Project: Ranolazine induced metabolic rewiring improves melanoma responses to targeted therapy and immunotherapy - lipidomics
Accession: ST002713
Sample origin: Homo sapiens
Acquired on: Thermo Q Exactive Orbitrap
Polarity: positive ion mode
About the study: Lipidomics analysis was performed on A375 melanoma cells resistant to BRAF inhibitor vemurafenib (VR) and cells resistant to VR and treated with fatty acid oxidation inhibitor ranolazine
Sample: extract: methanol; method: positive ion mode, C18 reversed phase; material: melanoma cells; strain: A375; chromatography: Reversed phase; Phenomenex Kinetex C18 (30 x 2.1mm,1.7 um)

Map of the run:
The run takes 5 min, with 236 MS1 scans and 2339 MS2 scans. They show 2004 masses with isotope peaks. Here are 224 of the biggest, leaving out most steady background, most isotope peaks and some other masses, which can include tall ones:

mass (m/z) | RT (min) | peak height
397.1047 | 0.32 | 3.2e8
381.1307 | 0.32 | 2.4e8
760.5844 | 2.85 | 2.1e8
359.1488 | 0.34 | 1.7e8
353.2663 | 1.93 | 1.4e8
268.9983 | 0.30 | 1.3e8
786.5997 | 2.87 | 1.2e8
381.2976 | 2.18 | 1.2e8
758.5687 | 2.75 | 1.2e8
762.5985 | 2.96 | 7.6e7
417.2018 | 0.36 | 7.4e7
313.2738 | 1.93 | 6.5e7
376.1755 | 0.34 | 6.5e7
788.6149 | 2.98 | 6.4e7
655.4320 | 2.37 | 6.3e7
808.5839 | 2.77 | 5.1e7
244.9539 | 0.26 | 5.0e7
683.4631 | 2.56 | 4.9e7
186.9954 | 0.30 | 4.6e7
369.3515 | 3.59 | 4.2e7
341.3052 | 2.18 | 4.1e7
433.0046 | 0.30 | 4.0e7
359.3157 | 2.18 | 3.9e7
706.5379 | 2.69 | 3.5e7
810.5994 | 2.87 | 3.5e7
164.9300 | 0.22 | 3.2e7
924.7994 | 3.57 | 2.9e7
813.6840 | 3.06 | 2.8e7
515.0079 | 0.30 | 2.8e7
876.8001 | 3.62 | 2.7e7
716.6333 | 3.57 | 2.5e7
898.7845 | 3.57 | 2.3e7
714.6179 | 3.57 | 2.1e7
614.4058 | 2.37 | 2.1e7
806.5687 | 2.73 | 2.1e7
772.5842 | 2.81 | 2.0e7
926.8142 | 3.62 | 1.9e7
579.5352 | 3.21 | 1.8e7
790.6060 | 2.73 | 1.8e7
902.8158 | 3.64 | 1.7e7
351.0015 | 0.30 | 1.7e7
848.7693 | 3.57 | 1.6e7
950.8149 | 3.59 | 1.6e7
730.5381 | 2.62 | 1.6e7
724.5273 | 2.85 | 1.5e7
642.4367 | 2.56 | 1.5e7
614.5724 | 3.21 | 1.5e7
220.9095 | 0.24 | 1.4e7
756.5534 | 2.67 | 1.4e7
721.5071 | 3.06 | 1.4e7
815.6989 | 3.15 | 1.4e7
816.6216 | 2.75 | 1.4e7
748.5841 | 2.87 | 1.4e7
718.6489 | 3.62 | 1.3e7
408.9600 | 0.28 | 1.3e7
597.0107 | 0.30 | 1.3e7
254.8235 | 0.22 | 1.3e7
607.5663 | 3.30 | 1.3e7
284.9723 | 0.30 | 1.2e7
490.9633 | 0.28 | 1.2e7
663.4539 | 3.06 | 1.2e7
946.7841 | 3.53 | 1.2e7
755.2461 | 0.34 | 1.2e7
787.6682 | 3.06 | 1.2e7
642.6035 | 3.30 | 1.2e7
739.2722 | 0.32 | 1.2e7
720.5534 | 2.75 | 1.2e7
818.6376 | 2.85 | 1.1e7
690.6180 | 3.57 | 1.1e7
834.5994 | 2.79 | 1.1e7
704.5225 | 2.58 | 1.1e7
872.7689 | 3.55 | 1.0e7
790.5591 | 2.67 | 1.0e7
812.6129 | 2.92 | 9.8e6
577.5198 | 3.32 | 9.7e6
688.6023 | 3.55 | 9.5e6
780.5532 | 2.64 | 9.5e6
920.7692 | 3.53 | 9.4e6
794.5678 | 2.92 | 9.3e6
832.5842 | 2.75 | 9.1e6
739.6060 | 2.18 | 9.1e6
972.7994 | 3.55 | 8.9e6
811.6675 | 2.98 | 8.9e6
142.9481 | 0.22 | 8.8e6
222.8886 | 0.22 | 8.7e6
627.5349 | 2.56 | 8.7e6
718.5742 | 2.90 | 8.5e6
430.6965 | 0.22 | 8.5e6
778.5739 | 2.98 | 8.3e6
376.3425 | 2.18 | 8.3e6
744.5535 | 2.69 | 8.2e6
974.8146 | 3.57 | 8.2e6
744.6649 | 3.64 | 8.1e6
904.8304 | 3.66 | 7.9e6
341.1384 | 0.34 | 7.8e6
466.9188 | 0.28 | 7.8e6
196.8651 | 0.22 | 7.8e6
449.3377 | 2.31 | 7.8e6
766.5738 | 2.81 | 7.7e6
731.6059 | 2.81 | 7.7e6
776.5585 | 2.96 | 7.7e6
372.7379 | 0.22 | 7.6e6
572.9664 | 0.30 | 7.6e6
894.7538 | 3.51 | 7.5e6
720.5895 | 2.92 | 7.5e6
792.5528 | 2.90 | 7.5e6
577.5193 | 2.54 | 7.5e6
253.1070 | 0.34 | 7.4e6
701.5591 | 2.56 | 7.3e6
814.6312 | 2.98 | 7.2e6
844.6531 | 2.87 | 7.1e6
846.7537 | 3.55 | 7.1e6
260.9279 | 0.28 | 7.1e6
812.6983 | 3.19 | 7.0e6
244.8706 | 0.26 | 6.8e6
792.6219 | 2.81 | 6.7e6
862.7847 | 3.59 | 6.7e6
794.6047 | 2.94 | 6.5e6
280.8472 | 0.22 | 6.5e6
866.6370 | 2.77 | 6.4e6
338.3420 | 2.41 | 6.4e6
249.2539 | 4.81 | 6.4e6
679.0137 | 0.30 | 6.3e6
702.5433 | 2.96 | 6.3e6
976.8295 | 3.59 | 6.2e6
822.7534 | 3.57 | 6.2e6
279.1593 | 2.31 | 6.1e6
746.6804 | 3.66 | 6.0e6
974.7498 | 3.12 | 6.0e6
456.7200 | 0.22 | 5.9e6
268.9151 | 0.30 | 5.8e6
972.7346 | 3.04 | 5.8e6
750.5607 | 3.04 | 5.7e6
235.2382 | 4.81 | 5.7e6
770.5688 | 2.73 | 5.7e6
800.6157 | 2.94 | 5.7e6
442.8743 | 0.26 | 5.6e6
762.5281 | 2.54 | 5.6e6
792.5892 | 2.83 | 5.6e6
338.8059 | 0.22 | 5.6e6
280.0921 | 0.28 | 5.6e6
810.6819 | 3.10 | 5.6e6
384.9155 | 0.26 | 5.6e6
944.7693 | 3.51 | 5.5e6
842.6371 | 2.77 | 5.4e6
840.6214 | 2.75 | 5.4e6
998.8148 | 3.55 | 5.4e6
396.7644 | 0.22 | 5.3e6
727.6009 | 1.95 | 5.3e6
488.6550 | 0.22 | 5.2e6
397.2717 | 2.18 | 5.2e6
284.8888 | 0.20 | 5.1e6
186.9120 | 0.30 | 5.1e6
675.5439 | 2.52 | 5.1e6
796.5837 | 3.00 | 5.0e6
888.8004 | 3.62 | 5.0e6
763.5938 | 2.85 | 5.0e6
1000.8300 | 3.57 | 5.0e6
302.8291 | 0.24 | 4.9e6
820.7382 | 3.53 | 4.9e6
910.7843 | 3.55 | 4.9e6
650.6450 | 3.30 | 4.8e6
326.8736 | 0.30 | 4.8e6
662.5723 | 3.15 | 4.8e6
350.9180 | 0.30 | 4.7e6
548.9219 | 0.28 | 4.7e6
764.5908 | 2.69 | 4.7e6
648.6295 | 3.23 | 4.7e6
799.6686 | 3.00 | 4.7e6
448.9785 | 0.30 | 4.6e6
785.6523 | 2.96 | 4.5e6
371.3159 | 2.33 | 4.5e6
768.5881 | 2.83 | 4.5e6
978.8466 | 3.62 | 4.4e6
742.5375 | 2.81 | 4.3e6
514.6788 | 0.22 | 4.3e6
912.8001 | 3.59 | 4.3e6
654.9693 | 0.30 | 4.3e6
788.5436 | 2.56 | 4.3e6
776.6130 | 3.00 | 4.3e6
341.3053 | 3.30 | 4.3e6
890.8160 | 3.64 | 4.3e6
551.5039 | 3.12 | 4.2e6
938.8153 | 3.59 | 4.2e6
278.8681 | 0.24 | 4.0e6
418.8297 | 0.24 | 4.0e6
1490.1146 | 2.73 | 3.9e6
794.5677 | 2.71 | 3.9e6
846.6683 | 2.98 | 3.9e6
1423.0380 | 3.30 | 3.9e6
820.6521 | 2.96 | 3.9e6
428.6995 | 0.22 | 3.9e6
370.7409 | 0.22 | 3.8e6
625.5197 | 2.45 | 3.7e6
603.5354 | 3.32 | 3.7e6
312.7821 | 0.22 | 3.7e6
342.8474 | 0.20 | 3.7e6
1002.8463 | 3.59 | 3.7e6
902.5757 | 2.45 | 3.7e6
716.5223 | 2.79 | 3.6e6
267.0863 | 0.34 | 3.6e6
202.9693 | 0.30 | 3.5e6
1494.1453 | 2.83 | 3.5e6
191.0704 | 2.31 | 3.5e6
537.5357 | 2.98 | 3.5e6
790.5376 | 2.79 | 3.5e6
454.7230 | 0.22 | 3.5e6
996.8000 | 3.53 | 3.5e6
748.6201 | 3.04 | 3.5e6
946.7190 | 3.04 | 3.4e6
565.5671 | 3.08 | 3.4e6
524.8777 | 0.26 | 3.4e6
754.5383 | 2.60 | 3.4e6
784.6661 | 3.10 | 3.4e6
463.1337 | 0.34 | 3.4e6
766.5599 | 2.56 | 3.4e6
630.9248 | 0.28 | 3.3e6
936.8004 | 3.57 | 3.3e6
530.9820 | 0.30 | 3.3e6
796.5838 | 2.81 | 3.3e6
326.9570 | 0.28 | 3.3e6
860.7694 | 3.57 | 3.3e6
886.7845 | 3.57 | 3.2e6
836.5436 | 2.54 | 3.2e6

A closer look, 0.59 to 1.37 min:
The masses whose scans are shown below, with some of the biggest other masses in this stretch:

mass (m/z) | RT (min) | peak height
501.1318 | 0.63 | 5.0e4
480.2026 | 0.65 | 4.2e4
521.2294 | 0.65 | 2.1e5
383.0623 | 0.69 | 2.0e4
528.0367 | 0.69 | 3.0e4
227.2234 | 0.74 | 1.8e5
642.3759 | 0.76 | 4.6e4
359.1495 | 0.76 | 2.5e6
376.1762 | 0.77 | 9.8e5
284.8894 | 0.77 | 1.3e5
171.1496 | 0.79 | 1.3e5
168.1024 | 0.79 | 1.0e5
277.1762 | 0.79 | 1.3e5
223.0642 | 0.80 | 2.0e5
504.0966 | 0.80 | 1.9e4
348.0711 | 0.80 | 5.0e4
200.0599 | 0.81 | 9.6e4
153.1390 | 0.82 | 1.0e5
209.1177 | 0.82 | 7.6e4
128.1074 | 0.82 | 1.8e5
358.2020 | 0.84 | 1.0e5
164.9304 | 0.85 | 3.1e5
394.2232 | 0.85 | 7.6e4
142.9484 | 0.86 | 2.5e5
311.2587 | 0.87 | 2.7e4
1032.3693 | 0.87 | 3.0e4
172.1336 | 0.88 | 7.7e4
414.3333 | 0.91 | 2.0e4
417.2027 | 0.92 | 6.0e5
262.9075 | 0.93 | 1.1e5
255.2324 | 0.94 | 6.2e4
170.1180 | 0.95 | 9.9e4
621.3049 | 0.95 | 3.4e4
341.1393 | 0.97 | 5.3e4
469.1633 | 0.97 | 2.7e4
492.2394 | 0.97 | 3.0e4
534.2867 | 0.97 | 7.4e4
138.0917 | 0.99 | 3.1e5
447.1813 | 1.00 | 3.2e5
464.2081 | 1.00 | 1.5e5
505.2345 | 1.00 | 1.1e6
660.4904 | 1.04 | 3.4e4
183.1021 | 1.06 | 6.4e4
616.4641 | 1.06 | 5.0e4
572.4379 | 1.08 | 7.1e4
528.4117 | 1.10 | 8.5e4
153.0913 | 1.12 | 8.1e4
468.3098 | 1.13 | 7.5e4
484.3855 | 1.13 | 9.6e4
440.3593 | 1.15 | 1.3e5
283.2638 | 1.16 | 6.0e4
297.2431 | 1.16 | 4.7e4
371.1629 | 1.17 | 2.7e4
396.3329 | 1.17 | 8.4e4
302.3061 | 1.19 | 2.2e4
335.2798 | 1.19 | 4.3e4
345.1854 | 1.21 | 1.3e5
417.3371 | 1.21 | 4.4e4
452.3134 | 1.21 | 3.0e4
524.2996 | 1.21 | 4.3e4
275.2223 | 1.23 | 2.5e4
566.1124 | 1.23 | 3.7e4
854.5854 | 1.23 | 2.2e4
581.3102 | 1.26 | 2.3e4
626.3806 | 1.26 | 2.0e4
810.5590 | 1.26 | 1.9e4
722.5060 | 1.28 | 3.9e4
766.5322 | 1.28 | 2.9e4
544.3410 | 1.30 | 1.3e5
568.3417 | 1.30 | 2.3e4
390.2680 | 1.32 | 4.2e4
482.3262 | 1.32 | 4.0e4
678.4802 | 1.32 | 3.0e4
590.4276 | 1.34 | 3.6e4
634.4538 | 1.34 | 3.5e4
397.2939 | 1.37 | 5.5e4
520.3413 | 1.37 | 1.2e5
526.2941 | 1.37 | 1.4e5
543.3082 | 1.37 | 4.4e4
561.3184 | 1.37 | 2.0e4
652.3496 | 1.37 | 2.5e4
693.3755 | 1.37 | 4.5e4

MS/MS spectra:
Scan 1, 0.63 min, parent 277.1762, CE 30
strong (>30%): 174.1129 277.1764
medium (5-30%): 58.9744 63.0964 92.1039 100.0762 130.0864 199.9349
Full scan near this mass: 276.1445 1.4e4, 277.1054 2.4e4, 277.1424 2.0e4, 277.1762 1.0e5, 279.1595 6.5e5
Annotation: Best ion formula, uncertain: C12H25N2O5+.
Peaks:
- 277.1764: C12H25N2O5+ (precursor)
- 174.1129: C8H16NO3+
- 130.0864: C6H12NO2+
- 100.0762: C5H10NO+

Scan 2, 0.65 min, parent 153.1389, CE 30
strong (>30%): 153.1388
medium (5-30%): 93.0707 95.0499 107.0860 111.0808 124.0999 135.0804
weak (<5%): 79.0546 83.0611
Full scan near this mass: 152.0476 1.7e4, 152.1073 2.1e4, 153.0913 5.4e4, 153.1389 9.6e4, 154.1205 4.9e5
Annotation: Best ion formula, uncertain: C9H17N2+.
Peaks:
- 153.1388: C9H17N2+ (precursor)
- 107.0860: C8H11+
- 93.0707: C7H9+
- 83.0611: C4H7N2+
- 79.0546: C6H7+

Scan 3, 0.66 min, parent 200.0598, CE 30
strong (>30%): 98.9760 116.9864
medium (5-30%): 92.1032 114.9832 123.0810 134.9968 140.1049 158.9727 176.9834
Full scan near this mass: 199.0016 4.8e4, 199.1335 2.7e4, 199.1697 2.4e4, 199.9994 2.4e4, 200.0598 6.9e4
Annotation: Reads as calcium adduct ion (CaC7H14NO3+). The spectrum may be mixed.

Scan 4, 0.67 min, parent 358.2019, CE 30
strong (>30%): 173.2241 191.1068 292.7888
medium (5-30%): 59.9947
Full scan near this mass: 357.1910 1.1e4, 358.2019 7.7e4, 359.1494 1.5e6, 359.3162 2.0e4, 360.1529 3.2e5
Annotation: Composition C21H28NO4+; not identified further. Much of the strong signal is not assigned to this ion.

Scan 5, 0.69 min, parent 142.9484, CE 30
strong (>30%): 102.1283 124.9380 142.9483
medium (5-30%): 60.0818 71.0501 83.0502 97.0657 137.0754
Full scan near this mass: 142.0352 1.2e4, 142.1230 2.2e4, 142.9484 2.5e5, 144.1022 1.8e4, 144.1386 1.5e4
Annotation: Neutral losses: H2O to 124.9380.

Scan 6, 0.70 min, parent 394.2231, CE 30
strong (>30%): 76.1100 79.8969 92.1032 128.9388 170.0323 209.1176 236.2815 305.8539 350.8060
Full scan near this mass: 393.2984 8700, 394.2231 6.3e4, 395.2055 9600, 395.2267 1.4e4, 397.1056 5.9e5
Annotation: Best ion formula, uncertain: C21H32NO6+. This scan alone may not settle the call. Much of the strong signal is not assigned to this ion.

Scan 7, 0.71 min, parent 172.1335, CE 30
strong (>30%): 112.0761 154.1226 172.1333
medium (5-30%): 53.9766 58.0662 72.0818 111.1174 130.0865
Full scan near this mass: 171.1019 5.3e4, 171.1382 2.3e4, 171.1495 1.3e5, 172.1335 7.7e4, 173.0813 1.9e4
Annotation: C9H18NO2+; most likely C9H17NO2 as [M+H]+. No structure assigned.
Peaks:
- 172.1333: C9H18NO2+ (precursor)
- 154.1226: C9H16NO+
- 130.0865: C6H12NO2+
- 112.0761: C6H10NO+
- 111.1174: C8H15+
- 72.0818: C4H10N+
- 58.0662: C3H8N+

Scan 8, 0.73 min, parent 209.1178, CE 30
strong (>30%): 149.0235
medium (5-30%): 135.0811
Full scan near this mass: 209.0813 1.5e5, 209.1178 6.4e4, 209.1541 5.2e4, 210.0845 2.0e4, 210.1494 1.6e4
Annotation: Composition C12H17O3+; not identified further. May be an in-source fragment. Much of the strong signal is not assigned to this ion. The spectrum may be mixed.

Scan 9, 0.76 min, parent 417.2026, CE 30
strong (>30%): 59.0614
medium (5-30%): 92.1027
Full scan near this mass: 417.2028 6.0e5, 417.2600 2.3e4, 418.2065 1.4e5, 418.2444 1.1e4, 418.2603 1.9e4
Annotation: Best ion formula, uncertain: C22H29N2O6+. This ion alone may not settle the call.
Peaks:
- 59.0614: C2H7N2+

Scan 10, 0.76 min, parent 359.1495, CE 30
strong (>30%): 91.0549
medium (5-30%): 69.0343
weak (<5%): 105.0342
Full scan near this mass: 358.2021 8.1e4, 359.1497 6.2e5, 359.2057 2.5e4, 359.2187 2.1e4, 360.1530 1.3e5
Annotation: C20H23O6+; most likely C20H22O6 as [M+H]+. No structure assigned.
Peaks:
- 105.0342: C7H5O+
- 91.0549: C7H7+
- 69.0343: C4H5O+

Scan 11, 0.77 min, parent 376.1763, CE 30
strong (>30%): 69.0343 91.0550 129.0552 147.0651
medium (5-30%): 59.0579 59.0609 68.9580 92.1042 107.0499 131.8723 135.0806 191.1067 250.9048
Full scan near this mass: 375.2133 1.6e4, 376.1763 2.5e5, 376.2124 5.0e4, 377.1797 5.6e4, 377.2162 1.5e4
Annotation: C20H26NO6+; most likely C20H22O6 as [M+NH4]+. No structure assigned. This scan alone may not settle the call.
Possible structures for C20H22O6 [M+NH4]+ (probability):
- OCC(O)C1OC(c2ccccc2)OC2COC(c3ccccc3)OC21 14%
- OCC1OC(c2ccccc2)OC2C(CO)OC(c3ccccc3)OC12 8%
- OCC1OC(c2ccccc2)OCC(O)C2OC(c3ccccc3)OC12 5%
- OC1COC(c2ccccc2)OCC2OC(c3ccccc3)OC2C1O 5%
- OC1COC(c2ccccc2)OC(C2COC(c3ccccc3)O2)C1O 5%
- none of these 63%
Peaks:
- 147.0651: C6H11O4+
- 135.0806: C9H11O+
- 129.0552: C6H9O3+
- 107.0499: C7H7O+
- 91.0550: C7H7+
- 69.0343: C4H5O+

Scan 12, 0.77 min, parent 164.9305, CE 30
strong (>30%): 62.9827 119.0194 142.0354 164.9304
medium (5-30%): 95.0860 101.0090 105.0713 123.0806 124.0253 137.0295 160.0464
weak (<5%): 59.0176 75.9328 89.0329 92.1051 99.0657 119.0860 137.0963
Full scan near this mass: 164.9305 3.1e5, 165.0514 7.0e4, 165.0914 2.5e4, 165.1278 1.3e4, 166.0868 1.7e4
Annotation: Not annotated.

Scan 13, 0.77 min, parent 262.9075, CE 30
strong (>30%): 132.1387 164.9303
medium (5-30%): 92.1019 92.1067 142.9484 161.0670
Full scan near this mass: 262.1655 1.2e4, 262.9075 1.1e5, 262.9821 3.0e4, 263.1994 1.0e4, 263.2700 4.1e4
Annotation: Likely inorganic or metal-containing ion. The spectrum may be mixed.

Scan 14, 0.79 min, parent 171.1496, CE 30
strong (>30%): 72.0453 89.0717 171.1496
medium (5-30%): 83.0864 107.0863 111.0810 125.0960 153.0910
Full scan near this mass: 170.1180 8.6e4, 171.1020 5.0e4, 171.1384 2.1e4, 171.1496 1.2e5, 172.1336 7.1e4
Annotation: [M+H]+ of C9H18N2O; best candidate, uncertain: 3-Cyclohexyl-1,1-dimethylurea, CN(C)C(=O)NC1CCCCC1.
Possible structures for C9H18N2O [M+H]+ (probability):
- 3-Cyclohexyl-1,1-dimethylurea, CN(C)C(=O)NC1CCCCC1 65%
- none of these 35%
Peaks:
- 171.1496: C9H19N2O+ (precursor)
- 125.0960: C8H13O+
- 111.0810: C7H11O+
- 107.0863: C8H11+
- 89.0717: C3H9N2O+
- 83.0864: C6H11+
- 72.0453: C3H6NO+

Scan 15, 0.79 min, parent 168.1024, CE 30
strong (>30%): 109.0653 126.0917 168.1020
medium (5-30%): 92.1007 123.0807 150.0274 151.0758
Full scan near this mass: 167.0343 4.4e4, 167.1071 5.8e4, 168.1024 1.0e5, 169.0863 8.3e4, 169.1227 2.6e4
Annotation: C9H14NO2+; most likely C9H13NO2 as [M+H]+. No structure assigned.
Possible structures (probability):
- Azaspirodecanedione, O=C1CC2(CCCC2)CC(=O)N1 as [M+H]+ 48%
- p-Tolyl acetate, CC(=O)Oc1ccc(C)cc1 as [M+NH4]+ 12%
- o-Tolyl acetate, CC(=O)Oc1ccccc1C as [M+NH4]+ 4%
- none of these 36%
Peaks:
- 168.1020: C9H14NO2+ (precursor)
- 151.0758: C9H11O2+
- 126.0917: C7H12NO+
- 123.0807: C8H11O+
- 109.0653: C7H9O+

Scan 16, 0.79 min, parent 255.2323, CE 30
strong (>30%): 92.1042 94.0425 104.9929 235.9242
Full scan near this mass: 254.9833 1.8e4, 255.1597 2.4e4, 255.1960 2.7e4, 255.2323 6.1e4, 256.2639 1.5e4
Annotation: Best ion formula, uncertain: C16H31O2+. Much of the strong signal is not assigned to this ion. The spectrum may be mixed.

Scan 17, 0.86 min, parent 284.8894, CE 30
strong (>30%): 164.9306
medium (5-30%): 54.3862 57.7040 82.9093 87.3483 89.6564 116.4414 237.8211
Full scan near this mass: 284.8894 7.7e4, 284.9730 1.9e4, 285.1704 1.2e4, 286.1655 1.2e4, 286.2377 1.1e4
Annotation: Likely inorganic or metal-containing ion. This scan alone may not settle the call. The spectrum may be mixed.

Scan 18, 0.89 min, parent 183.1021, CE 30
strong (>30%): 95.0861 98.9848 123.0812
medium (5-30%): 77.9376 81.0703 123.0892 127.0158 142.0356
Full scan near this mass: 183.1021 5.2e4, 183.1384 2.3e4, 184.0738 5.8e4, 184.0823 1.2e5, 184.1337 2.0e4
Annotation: Composition C10H15O3+; not identified further.
Peaks:
- 123.0812: C8H11O+
- 95.0861: C7H11+
- 81.0703: C6H9+

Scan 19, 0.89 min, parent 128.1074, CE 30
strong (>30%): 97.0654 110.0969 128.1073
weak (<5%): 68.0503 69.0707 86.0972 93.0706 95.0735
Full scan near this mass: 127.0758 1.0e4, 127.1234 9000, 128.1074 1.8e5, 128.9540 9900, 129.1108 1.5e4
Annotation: C7H14NO+; most likely C7H13NO as [M+H]+. No structure assigned.
Possible structures for C7H13NO [M+H]+ (probability):
- 5-methyliminohexan-2-one, CN=C(C)CCC(C)=O 21%
- none of these 79%
Peaks:
- 128.1073: C7H14NO+ (precursor)
- 110.0969: C7H12N+
- 97.0654: C6H9O+
- 93.0706: C7H9+
- 86.0972: C5H12N+
- 69.0707: C5H9+
- 68.0503: C4H6N+

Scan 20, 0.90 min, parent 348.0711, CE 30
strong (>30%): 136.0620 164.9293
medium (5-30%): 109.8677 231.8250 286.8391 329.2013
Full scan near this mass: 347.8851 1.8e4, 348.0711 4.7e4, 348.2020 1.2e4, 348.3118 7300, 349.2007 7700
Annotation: Best ion formula, uncertain: C10H15N5O7P+. Much of the strong signal is not assigned to this ion.

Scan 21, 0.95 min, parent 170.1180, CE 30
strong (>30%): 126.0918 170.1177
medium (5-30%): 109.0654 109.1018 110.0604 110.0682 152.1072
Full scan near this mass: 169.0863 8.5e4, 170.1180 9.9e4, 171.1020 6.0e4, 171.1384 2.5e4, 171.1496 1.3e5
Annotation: Composition C9H16NO2+; not identified further.
Peaks:
- 170.1177: C9H16NO2+ (precursor)
- 152.1072: C9H14NO+
- 126.0918: C7H12NO+
- 110.0604: C6H8NO+
- 109.1018: C8H13+
- 109.0654: C7H9O+

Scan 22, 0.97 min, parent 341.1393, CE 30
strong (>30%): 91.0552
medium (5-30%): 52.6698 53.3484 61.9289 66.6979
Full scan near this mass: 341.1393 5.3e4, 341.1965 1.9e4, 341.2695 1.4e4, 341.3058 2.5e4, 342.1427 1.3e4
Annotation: Best ion formula, uncertain: C20H21O5+. This scan alone may not settle the call. The spectrum may be mixed.
Peaks:
- 91.0552: C7H7+

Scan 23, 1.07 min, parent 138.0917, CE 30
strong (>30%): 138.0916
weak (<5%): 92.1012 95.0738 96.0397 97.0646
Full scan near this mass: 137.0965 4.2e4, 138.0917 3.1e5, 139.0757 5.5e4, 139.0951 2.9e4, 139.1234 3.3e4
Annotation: Best ion formula, uncertain: C8H12NO+.

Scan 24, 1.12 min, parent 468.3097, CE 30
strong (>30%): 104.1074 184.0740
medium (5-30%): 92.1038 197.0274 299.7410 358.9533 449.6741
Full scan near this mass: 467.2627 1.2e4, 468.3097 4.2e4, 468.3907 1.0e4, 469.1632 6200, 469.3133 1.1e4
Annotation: Fragments are those of a lysophosphatidylcholine. Mass fits LPC 14:0, C22H46NO7P, as [M+H]+.
Peaks:
- 184.0740: C5H15NO4P+
- 104.1074: C5H14NO+

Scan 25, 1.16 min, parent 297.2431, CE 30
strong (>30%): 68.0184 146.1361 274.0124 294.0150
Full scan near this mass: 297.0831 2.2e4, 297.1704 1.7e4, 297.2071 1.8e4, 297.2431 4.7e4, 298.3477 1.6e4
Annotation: Composition C18H33O3+; not identified further. This scan alone may not settle the call. Much of the strong signal is not assigned to this ion. The spectrum may be mixed.

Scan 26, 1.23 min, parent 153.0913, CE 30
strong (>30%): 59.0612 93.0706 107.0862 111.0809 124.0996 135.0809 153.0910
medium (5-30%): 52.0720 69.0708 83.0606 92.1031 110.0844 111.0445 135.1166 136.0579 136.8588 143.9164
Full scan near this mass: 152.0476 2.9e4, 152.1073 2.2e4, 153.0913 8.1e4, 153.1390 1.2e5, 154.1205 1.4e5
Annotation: Composition C9H13O2+; not identified further.
Peaks:
- 153.0910: C9H13O2+ (precursor)
- 135.0809: C9H11O+
- 111.0809: C7H11O+
- 111.0445: C6H7O2+
- 107.0862: C8H11+
- 93.0706: C7H9+
- 69.0708: C5H9+

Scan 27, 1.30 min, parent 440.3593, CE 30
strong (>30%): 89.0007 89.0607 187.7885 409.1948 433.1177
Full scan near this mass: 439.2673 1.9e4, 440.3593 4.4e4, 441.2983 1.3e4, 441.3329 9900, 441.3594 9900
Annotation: Composition C22H50NO7+; not identified further. This scan alone may not settle the call. Much of the strong signal is not assigned to this ion.

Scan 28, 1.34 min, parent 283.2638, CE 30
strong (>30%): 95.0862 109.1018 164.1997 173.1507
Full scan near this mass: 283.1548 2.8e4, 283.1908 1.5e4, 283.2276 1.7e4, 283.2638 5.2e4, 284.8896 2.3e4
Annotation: Composition C18H35O2+; not identified further.
Possible structures for C18H34O2 [M+H]+ (probability):
- 5-tetradecyloxolan-2-one, CCCCCCCCCCCCCCC1CCC(=O)O1 26%
- octadeca-5,9-diene-1,18-diol, OCCCCC=CCCC=CCCCCCCCCO 5%
- none of these 69%
Peaks:
- 109.1018: C8H13+
- 95.0862: C7H11+

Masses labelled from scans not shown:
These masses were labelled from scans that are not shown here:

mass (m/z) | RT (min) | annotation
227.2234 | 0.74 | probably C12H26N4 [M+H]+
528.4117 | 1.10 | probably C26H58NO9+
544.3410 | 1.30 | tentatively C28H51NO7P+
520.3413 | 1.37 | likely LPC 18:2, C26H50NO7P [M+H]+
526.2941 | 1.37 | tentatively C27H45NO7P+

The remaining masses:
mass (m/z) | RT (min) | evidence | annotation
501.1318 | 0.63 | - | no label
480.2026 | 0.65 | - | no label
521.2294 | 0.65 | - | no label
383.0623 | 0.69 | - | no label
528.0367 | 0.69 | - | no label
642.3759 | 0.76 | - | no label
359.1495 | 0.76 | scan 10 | probably C20H22O6 [M+H]+
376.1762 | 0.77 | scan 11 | probably C20H22O6 [M+NH4]+
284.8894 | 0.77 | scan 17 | probably an inorganic or metal-containing ion
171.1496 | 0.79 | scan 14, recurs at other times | tentatively 3-Cyclohexyl-1,1-dimethylurea, C9H18N2O [M+H]+ (perhaps background, or a peak's tail)
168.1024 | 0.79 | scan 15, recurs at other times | probably C9H13NO2 [M+H]+ (perhaps background, or a peak's tail)
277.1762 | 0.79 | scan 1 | tentatively C12H25N2O5+
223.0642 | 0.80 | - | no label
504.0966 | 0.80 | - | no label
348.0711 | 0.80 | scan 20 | tentatively C10H15N5O7P+ (the spectrum may be mixed)
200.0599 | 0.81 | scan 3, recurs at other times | probably a calcium adduct ion (perhaps background, or a peak's tail)
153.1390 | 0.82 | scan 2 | tentatively C9H17N2+
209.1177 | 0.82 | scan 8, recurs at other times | probably C12H17O3+ (the spectrum may be mixed) (perhaps background, or a peak's tail)
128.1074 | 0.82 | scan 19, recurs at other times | probably C7H13NO [M+H]+ (perhaps background, or a peak's tail)
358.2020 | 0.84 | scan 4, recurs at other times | probably C21H28NO4+ (the spectrum may be mixed) (perhaps background, or a peak's tail)
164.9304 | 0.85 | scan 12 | no label
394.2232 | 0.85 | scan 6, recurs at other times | tentatively C21H32NO6+ (the spectrum may be mixed) (perhaps background, or a peak's tail)
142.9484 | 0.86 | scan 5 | no label
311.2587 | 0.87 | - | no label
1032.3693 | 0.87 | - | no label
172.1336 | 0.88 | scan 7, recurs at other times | probably C9H17NO2 [M+H]+ (perhaps background, or a peak's tail)
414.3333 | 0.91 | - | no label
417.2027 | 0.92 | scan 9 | tentatively C22H29N2O6+
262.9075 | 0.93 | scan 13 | probably an inorganic or metal-containing ion
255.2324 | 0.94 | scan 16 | tentatively C16H31O2+ (the spectrum may be mixed)
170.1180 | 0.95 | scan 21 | C9H16NO2+
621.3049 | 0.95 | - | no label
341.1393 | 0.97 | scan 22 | tentatively C20H21O5+ (the spectrum may be mixed)
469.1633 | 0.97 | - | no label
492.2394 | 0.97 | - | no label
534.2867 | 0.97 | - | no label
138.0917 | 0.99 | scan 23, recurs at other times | tentatively C8H12NO+ (perhaps background, or a peak's tail)
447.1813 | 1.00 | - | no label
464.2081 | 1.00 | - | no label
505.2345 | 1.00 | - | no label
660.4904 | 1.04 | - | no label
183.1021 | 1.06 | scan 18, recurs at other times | C10H15O3+ (perhaps background, or a peak's tail)
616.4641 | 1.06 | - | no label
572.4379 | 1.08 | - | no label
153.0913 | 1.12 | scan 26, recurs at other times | C9H13O2+ (perhaps background, or a peak's tail)
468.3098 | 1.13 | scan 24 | LPC 14:0, C22H46NO7P [M+H]+
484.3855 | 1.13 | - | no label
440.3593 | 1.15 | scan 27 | probably C22H50NO7+ (the spectrum may be mixed)
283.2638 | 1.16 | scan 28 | C18H35O2+
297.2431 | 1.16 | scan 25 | probably C18H33O3+ (the spectrum may be mixed)
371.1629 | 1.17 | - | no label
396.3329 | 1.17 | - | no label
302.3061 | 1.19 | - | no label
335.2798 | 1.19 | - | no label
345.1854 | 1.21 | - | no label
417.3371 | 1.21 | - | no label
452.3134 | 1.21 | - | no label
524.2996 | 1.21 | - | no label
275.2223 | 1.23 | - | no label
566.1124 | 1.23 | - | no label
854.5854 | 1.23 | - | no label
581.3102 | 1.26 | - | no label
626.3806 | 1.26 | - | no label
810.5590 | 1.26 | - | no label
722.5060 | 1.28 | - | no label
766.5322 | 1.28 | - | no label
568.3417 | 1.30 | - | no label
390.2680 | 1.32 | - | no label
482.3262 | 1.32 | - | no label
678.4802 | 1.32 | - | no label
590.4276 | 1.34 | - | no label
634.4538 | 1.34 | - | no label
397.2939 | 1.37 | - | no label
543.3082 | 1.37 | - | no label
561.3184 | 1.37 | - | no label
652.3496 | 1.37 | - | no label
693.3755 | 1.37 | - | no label